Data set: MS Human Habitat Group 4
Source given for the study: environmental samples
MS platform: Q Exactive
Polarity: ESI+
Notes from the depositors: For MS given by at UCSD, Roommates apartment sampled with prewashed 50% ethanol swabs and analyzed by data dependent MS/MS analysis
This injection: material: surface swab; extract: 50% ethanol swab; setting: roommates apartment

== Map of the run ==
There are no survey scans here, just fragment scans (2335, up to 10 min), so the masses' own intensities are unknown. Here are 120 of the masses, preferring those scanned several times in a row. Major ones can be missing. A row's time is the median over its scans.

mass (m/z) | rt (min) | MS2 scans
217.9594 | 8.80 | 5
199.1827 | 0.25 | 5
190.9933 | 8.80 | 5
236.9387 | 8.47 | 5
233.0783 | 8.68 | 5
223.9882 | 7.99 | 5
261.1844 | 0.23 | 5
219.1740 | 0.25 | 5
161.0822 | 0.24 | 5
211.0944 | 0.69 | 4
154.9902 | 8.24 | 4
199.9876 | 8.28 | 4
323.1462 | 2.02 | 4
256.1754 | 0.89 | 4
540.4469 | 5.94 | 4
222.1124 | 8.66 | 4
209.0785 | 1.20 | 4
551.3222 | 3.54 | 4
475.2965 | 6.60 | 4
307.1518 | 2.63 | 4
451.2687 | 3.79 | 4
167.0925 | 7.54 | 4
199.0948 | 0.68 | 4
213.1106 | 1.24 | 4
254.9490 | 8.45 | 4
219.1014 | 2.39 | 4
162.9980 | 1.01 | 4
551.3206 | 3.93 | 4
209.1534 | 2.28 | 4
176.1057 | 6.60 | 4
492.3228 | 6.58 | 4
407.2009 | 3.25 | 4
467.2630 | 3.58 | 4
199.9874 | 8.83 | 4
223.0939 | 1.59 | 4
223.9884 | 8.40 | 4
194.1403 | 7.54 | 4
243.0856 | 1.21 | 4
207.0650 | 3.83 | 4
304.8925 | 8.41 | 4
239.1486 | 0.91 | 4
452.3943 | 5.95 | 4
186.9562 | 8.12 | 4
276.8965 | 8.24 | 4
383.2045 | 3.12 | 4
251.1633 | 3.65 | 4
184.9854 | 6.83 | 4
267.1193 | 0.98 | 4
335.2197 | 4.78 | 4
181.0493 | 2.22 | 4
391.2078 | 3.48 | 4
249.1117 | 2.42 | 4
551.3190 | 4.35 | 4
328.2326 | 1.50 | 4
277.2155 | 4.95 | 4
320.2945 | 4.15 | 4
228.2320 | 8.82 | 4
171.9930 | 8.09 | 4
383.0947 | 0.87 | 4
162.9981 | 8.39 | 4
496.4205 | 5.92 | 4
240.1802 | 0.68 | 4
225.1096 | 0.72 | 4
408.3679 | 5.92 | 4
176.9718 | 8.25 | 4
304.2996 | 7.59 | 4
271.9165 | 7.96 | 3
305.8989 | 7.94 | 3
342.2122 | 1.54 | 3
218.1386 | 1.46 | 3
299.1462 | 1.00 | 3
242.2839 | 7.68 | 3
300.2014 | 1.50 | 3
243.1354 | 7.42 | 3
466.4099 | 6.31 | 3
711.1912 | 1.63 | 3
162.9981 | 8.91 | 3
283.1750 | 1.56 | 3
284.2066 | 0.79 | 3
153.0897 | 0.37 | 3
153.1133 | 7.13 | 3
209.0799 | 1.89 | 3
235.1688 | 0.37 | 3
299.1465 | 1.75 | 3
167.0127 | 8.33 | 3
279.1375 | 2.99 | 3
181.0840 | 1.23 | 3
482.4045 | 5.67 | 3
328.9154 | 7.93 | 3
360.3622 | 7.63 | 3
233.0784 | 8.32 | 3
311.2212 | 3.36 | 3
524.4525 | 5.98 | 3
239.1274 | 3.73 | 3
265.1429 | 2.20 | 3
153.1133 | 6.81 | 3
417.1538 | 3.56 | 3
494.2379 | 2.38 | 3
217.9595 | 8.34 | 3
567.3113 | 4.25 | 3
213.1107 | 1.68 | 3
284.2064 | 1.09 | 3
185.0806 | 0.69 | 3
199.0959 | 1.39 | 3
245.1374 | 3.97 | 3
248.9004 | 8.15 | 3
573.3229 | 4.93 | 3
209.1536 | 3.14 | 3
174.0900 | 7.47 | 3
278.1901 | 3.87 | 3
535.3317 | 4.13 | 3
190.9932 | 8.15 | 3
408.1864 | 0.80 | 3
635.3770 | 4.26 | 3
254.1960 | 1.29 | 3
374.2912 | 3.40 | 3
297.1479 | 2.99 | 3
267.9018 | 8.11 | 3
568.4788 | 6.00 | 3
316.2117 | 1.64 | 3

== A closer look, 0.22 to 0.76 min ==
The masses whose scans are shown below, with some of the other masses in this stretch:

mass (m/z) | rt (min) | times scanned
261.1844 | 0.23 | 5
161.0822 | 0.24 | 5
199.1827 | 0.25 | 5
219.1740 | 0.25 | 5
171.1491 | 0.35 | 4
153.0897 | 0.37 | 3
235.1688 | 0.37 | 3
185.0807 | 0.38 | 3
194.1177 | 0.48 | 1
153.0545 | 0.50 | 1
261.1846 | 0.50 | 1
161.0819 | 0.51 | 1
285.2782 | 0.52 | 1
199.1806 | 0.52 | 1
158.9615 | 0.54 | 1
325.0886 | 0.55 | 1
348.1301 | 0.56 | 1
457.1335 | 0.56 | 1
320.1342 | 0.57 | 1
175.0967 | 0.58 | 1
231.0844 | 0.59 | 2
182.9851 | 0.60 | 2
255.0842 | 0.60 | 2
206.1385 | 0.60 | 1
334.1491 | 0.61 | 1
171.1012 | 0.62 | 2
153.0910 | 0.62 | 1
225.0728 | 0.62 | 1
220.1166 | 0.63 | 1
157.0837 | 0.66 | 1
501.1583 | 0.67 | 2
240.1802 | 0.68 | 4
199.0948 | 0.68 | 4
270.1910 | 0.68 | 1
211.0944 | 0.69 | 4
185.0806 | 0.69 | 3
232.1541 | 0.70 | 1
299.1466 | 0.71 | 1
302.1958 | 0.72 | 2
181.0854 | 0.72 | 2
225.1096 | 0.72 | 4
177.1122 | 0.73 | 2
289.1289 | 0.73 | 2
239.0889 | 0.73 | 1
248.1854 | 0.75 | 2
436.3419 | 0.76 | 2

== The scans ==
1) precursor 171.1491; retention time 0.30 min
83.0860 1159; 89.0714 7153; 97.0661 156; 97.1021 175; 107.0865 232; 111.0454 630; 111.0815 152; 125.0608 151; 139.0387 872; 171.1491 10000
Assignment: Fragments: 89.0714 C3H9N2O+, 83.0860 C6H11+. Ion C9H19N2O+, likely [M+H]+ of C9H18N2O; structure open. (p = 0.91).
Candidates for C9H18N2O [M+H]+, with the chance of each: 3-Cyclohexyl-1,1-dimethylurea, CN(C)C(=O)NC1CCCCC1, p=25% | 1-Cyclohexyl-3-ethylurea, CCNC(=O)NC1CCCCC1, p=5% | none of these, p=70%

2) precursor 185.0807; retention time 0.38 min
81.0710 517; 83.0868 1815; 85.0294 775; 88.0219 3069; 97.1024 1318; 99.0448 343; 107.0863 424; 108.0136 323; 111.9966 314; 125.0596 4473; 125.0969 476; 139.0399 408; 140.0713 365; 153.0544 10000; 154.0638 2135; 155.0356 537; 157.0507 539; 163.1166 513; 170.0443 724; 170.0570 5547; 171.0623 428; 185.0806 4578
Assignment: Assigned ions: 153.0544 C8H9O3+, 125.0596 C7H9O2+, 107.0863 C8H11+, 85.0294 C4H5O2+. Ion C9H13O4+, likely [M+H]+ of C9H12O4; structure open. (p = 0.97) Class: Phenols.

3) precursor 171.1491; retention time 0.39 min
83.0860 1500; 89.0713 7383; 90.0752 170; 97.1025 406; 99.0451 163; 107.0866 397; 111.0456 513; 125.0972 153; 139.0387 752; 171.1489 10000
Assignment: Assigned ions: 89.0713 C3H9N2O+, 83.0860 C6H11+. Ion C9H19N2O+, likely [M+H]+ of C9H18N2O; structure open. (p = 0.91).
Candidates for C9H18N2O [M+H]+, with the chance of each: 3-Cyclohexyl-1,1-dimethylurea, CN(C)C(=O)NC1CCCCC1, p=25% | 1-Cyclohexyl-3-ethylurea, CCNC(=O)NC1CCCCC1, p=5% | none of these, p=70%

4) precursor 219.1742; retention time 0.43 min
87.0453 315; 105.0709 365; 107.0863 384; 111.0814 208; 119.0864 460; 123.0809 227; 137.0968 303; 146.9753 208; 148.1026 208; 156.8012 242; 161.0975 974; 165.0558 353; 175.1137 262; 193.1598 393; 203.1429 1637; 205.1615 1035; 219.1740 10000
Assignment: Fragment formulas: 203.1429 C14H19O+, 137.0968 C9H13O+, 119.0864 C9H11+, 111.0814 C7H11O+, 107.0863 C8H11+. Ion formula probably C15H23O+.

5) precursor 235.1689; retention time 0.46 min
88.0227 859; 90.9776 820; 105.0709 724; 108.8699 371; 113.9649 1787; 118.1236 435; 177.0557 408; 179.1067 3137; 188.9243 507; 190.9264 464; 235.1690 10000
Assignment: Mass differences fit C4H8 to 179.1067. Ion formula probably C15H23O2+.

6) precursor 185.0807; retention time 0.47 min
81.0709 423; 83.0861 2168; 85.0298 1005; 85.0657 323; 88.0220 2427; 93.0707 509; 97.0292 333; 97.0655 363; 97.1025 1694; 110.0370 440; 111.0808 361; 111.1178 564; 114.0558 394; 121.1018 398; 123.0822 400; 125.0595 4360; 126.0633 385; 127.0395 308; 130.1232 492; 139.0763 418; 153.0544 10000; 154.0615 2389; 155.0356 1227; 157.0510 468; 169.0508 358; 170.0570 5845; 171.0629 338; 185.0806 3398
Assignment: Fragment formulas: 153.0544 C8H9O3+, 125.0595 C7H9O2+. Ion C9H13O4+, likely [M+H]+ of C9H12O4; structure open. (p = 0.98) Class: Phenols.

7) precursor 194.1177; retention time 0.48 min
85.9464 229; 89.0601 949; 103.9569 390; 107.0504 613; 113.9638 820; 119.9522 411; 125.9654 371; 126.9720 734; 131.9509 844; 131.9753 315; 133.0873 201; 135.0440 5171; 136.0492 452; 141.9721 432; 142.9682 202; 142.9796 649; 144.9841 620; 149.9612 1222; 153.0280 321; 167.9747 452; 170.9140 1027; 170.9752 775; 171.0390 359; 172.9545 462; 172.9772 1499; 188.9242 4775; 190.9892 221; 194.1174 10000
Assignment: Mass differences fit C3H9N to 135.0440. Ion formula probably C11H16NO2+.

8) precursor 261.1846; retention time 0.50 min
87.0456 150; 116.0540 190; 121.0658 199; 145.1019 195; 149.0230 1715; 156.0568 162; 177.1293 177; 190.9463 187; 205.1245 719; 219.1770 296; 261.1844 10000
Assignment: Ion formula probably C17H25O2+. This spectrum alone may not be enough to confirm it.

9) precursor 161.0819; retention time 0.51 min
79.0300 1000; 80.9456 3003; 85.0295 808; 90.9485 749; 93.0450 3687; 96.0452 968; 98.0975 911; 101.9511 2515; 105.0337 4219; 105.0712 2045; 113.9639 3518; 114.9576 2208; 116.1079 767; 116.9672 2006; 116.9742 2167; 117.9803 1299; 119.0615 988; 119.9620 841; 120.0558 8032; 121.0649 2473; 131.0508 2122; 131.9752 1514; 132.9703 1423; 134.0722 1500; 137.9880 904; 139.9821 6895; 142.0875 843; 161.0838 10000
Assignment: Mass differences fit HCN to 134.0722. Fragments with one fitting formula: 121.0649 C8H9O+, 120.0558 C6H6N3+, 93.0450 C5H5N2+. No confident formula. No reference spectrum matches.

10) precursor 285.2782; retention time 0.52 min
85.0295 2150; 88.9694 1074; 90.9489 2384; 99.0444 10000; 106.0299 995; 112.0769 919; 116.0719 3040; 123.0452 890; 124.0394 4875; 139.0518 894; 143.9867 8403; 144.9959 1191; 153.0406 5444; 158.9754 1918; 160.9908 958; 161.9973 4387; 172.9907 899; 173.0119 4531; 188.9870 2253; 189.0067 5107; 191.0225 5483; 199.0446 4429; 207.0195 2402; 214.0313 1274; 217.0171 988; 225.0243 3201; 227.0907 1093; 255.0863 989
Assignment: The ion is C18H37O2+. This scan alone may not settle the call. Much of the strong signal is not assigned to this ion.

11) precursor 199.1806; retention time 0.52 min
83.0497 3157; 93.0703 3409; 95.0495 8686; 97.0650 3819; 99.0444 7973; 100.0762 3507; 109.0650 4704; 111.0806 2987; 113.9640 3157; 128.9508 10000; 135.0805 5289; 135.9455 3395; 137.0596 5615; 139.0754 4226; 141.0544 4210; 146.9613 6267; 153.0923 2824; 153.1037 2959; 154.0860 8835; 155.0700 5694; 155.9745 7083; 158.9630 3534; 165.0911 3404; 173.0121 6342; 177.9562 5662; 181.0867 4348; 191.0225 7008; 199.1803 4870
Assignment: Ion formula probably C11H23N2O+. This scan alone may not settle the call. Much of the strong signal is not assigned to this ion.

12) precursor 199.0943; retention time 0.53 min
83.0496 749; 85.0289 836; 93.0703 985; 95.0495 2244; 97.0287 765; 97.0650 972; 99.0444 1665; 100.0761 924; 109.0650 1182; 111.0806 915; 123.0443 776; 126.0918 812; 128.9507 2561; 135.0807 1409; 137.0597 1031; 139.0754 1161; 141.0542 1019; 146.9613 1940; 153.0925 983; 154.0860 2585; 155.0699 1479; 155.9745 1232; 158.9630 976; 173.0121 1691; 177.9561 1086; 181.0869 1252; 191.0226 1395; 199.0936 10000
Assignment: Fragments with one fitting formula: 155.0699 C8H11O3+, 154.0860 C8H12NO2+, 141.0542 C7H9O3+, 126.0918 C7H12NO+, 123.0443 C7H7O2+. No confident formula. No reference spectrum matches.

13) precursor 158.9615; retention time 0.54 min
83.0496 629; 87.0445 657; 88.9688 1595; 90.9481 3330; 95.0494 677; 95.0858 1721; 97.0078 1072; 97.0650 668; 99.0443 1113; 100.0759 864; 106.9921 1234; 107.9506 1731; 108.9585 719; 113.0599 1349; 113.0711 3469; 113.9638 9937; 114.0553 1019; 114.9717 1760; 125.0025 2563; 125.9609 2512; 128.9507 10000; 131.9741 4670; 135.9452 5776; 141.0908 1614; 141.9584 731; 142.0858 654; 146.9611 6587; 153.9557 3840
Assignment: Reads as salt cluster ion. (p = 0.80)

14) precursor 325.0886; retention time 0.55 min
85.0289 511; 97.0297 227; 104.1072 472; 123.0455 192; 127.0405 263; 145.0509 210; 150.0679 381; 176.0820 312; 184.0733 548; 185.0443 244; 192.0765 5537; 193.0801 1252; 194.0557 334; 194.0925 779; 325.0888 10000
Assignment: Peaks explained: 185.0443 C8H9O5+, 85.0289 C4H5O2+. Ion formula probably C13H18NaO8+. (p = 0.85)

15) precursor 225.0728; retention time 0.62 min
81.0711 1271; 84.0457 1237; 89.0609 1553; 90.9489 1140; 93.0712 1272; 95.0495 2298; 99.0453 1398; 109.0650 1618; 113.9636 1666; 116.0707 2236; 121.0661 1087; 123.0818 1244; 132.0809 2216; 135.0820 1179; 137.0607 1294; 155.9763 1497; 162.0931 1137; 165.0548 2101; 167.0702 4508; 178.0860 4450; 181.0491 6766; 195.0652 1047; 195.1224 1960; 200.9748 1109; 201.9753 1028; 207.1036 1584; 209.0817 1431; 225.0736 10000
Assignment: Ion formula probably C9H14NaO5+. This ion alone may not settle the call.

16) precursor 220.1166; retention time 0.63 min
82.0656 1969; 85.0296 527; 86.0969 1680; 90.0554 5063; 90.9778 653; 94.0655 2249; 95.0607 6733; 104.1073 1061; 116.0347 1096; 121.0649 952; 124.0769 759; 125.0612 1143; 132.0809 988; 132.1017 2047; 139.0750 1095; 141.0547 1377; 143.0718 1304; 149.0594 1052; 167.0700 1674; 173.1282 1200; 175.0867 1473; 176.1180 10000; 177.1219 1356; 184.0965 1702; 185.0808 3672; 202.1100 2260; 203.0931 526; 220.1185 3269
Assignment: Mass differences fit H2O + NH3 to 185.0808, 2 H2O to 184.0965. Fragment formulas: 185.0808 C9H13O4+, 184.0965 C9H14NO3+, 132.1017 C6H14NO2+, 94.0655 C6H8N+, 90.0554 C3H8NO2+, 82.0656 C5H8N+. The ion is C9H18NO5+. (p = 0.90)

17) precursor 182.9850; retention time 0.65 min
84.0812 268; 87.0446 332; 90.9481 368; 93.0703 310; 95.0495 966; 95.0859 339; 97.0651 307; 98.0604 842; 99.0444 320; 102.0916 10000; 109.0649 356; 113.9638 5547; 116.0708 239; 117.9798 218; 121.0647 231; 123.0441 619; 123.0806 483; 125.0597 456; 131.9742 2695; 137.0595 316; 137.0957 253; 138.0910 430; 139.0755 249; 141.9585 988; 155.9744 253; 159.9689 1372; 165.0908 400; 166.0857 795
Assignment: Probably not a sample metabolite as such: iron adduct ion, FeC5H7N2O2+. (p = 0.70)

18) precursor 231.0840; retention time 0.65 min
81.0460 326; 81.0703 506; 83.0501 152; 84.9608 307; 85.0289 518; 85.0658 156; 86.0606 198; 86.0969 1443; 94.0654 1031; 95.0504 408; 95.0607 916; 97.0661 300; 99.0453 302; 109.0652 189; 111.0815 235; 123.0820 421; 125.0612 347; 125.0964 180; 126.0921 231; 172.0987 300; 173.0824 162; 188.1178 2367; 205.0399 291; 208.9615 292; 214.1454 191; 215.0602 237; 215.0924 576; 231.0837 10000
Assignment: Fragments with one fitting formula: 95.0607 C5H7N2+, 94.0654 C6H8N+, 86.0606 C4H8NO+, 81.0703 C6H9+. No confident formula. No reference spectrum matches.

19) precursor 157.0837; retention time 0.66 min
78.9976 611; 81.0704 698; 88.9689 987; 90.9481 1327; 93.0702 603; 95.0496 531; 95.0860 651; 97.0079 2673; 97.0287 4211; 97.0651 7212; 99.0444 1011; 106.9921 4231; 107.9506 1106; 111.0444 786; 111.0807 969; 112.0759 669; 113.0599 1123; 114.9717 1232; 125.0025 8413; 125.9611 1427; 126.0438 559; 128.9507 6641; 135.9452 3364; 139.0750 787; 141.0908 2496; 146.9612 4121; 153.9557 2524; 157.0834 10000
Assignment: Ion formula probably C6H14NaO3+. This spectrum alone may not be enough to confirm it. Much of the strong signal is not assigned to this ion.

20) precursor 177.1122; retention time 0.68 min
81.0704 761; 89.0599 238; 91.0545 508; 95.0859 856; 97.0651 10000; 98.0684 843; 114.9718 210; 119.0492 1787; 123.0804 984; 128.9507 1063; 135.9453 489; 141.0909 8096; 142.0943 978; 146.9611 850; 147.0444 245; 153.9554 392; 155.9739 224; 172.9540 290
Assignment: Ion C8H17O4+, likely [M+H]+ of C8H16O4; structure open. (p = 0.97).
Candidates for C8H16O4 [M+H]+, with the chance of each: CC(O)C1(O)CCC(O)OC1C (in silico), p=18% | 2,3-Dihydropyrenophorolic acid, CC(O)CCC(O)CCC(=O)O, p=4% | none of these, p=78%

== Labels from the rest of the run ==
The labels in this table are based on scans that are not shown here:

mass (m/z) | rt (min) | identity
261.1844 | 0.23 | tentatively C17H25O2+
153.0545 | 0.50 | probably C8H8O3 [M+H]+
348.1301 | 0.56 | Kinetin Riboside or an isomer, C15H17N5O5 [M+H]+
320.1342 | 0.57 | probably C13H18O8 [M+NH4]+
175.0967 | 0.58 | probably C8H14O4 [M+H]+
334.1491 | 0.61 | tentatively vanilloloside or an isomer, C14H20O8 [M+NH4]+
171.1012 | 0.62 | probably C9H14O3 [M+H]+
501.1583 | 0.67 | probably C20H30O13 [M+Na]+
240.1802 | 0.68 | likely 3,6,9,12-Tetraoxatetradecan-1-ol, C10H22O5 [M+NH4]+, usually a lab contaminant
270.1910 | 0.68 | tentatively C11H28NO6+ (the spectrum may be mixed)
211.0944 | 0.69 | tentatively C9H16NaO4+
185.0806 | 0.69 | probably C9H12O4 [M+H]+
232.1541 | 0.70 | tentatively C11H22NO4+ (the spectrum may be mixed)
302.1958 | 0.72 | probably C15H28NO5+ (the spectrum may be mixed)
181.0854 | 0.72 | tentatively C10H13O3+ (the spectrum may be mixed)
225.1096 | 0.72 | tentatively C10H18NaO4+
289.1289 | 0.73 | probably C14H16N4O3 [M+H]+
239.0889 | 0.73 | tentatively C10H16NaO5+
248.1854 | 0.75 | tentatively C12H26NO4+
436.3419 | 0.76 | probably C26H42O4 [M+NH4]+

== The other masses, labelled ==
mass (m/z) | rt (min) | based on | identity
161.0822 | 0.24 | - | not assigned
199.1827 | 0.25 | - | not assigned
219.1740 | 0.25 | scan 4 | tentatively C15H23O+
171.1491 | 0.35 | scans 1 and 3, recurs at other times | probably C9H18N2O [M+H]+ (perhaps background, or a peak's tail)
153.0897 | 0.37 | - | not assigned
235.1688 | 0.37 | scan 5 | tentatively C15H23O2+
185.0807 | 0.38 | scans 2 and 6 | probably C9H12O4 [M+H]+
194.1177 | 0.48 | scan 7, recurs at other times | tentatively C11H16NO2+ (perhaps background, or a peak's tail)
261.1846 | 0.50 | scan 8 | tentatively C17H25O2+
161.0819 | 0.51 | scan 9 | not assigned
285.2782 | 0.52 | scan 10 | probably C18H37O2+ (the spectrum may be mixed)
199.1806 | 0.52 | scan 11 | tentatively C11H23N2O+ (the spectrum may be mixed)
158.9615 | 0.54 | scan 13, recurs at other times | probably a salt cluster ion (perhaps background, or a peak's tail)
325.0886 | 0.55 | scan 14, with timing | probably [M+Na]+ of the molecule that gives 320.1342 (C13H18O8)
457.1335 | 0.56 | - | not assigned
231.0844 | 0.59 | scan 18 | not assigned
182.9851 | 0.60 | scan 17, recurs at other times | probably an iron adduct ion (perhaps background, or a peak's tail)
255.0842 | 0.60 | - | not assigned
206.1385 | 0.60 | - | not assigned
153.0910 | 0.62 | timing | probably [M+H-H2O]+ of the molecule that gives 171.1012 (C9H14O3)
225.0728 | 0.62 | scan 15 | tentatively C9H14NaO5+
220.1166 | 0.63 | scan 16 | C9H18NO5+
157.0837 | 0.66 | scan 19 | tentatively C6H14NaO3+ (the spectrum may be mixed)
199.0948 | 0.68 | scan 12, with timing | probably [M+Na]+ of the molecule that gives 177.1122 (C8H16O4)
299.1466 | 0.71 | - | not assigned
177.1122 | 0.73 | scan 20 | probably C8H16O4 [M+H]+

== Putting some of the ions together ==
- At 0.57 min, 2 masses probably come from one molecule, C13H18O8: 320.1342 [M+NH4]+ and 325.0886 [M+Na]+.
- At 0.62 min, 2 masses probably come from one molecule, C9H14O3: 171.1012 [M+H]+ and 153.0910 [M+H-H2O]+.
- At 0.73 min, 2 masses probably come from one molecule, C8H16O4: 177.1122 [M+H]+ and 199.0948 [M+Na]+.